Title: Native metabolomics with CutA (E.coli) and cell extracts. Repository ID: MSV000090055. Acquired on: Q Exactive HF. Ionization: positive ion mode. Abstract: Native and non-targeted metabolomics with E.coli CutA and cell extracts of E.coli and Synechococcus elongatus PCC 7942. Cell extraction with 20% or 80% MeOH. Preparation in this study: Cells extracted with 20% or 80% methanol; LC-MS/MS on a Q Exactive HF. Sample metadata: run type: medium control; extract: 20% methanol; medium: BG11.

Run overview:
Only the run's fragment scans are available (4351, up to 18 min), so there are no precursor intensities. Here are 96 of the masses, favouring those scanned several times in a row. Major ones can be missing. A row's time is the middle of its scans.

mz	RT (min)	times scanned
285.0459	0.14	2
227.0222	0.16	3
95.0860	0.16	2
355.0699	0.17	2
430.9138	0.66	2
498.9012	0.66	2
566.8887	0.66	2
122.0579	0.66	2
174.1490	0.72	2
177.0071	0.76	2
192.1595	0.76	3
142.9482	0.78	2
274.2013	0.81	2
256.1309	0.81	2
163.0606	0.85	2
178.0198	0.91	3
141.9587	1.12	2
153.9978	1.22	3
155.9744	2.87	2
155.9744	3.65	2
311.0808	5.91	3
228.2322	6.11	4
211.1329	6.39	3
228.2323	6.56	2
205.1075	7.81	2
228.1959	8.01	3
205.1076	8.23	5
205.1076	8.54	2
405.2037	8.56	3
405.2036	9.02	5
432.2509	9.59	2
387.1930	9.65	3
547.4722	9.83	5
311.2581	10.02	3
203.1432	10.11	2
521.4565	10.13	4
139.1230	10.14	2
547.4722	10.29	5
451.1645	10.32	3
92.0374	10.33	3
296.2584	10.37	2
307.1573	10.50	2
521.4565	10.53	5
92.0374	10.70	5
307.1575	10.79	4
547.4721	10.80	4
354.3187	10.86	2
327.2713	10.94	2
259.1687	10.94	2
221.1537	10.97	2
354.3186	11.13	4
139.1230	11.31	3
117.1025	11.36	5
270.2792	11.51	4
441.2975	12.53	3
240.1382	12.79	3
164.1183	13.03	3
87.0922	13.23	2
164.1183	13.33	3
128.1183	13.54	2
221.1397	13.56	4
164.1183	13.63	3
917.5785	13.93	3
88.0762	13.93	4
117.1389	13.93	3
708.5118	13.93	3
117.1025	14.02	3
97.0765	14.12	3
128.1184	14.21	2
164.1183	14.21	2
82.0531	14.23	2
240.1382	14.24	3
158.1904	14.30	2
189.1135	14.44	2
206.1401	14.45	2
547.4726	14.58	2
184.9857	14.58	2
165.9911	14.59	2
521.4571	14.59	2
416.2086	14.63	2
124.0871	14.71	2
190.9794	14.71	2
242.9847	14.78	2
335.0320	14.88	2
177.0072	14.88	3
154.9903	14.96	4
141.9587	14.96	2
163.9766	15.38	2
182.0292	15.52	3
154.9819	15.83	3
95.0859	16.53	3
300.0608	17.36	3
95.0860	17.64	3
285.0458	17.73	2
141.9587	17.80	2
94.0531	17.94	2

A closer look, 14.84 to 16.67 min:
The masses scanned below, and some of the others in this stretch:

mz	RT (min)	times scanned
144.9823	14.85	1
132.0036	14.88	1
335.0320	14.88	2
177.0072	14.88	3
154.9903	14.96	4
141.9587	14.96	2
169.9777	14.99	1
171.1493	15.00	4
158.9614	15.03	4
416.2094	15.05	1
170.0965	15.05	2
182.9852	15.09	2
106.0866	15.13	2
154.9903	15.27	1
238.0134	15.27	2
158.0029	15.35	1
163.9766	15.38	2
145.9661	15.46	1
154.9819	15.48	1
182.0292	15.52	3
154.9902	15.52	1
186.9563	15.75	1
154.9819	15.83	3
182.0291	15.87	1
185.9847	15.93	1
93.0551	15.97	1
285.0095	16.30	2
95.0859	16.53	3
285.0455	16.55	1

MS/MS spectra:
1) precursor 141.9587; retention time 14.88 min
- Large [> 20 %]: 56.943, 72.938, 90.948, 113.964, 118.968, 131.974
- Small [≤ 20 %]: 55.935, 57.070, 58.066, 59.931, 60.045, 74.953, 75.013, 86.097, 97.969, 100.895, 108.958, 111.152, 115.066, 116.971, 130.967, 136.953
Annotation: Likely inorganic or metal-containing ion.

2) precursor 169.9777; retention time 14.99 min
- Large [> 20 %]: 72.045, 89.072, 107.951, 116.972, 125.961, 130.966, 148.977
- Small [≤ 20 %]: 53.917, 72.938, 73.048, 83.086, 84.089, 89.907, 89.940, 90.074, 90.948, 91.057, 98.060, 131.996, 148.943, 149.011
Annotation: Likely inorganic or metal-containing ion.

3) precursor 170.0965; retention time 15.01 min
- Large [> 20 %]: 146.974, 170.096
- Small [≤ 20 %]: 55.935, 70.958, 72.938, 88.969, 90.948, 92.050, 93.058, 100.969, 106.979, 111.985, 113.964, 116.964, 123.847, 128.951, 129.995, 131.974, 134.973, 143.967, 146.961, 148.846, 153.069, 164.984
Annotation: Tentative composition C12H12N+. This spectrum alone may not be enough to confirm it.

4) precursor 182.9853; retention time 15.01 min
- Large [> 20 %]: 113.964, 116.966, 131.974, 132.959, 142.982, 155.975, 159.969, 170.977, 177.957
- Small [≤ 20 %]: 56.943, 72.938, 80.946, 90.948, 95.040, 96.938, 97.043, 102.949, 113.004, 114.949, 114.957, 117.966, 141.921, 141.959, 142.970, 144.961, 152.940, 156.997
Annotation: Likely inorganic or metal-containing ion.

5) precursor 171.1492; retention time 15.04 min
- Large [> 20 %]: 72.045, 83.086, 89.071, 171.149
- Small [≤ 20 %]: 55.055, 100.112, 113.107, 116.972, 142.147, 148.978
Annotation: C9H19N2O+; most likely C9H18N2O as [M+H]+. No structure assigned.
Ranked candidates for C9H18N2O [M+H]+:
28% 3-Cyclohexyl-1,1-dimethylurea, CN(C)C(=O)NC1CCCCC1
72% none of these
Peak formulas, by exact mass:
171.149 C9H19N2O+ precursor
100.112 C6H14N+ (C3H5NO lost)
89.071 C3H9N2O+ (C6H10 lost)
83.086 C6H11+ (C3H8N2O lost)
72.045 C3H6NO+ (C6H13N lost)
55.055 C4H7+

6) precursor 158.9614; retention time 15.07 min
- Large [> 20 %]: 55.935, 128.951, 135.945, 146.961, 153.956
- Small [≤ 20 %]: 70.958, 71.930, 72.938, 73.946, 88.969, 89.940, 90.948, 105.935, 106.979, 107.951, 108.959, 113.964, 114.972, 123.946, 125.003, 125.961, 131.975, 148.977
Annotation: Likely salt cluster ion.

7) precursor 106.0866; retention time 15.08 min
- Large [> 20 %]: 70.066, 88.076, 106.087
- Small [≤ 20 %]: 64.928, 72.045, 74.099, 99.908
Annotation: [M+H]+ of C4H11NO2, probably Diethanolamine, OCCNCCO. Likely class: Organonitrogen compounds.
Ranked candidates for C4H11NO2 [M+H]+:
87% Diethanolamine, OCCNCCO
13% none of these
Peak formulas, by exact mass:
106.087 C4H12NO2+ precursor
88.076 C4H10NO+ (H2O lost)
72.045 C3H6NO+
70.066 C4H8N+ (2 H2O lost)

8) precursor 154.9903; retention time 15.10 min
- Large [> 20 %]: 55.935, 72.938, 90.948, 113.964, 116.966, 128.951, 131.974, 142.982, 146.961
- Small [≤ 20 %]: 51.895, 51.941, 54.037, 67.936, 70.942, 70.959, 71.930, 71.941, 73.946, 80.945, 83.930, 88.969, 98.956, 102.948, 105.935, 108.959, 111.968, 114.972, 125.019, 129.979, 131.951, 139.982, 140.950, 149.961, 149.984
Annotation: Likely inorganic or metal-containing ion.

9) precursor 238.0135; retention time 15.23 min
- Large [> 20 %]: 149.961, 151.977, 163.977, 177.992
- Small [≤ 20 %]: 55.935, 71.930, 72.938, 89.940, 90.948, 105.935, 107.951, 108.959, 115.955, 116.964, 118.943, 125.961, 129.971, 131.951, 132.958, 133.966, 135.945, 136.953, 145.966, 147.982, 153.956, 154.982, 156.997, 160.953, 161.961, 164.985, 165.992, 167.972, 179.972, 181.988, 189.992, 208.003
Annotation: Likely inorganic or metal-containing ion.

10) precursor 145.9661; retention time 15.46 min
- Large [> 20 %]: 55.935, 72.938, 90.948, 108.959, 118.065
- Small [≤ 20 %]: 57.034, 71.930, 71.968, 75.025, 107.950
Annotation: Likely inorganic or metal-containing ion.

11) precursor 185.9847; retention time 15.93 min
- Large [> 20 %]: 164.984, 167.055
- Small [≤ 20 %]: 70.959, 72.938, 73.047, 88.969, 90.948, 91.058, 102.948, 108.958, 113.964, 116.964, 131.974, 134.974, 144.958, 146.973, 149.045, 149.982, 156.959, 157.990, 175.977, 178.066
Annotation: Likely inorganic or metal-containing ion.

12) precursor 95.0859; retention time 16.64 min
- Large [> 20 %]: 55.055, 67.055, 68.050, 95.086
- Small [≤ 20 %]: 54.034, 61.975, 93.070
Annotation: Ion formula C7H11+; adduct and structure open.
Ranked candidates for C7H12O [M+H-H2O]+:
10% 2E,4Z-Heptadien-1-ol, CCC=CC=CCO
90% none of these
Peak formulas, by exact mass:
95.086 C7H11+ precursor
67.055 C5H7+ (C2H4 lost)
55.055 C4H7+ (C3H4 lost)

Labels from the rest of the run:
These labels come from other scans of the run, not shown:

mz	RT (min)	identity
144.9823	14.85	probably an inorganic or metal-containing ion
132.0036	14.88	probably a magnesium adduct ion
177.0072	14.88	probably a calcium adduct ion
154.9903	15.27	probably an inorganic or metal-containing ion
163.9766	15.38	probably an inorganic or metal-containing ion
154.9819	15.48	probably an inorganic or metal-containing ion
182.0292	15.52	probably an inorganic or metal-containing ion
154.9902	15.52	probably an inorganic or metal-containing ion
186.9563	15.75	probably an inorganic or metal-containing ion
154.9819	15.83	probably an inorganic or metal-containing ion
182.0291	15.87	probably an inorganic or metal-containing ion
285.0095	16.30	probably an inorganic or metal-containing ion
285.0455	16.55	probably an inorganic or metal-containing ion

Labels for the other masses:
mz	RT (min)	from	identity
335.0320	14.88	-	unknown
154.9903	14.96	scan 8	probably an inorganic or metal-containing ion
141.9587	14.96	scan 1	probably an inorganic or metal-containing ion
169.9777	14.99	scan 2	probably an inorganic or metal-containing ion
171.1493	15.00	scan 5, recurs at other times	probably C9H18N2O [M+H]+ (perhaps background, or a peak's tail)
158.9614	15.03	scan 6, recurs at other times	probably a salt cluster ion (perhaps background, or a peak's tail)
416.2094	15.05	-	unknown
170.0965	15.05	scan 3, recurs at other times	tentatively C12H12N+ (perhaps background, or a peak's tail)
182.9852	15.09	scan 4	probably an inorganic or metal-containing ion
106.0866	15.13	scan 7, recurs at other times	likely Diethanolamine, C4H11NO2 [M+H]+, usually a lab contaminant (perhaps background, or a peak's tail)
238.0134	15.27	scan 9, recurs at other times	probably an inorganic or metal-containing ion (perhaps background, or a peak's tail)
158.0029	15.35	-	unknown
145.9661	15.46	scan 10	probably an inorganic or metal-containing ion
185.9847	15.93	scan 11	probably an inorganic or metal-containing ion
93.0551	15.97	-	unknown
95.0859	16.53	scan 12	C7H11+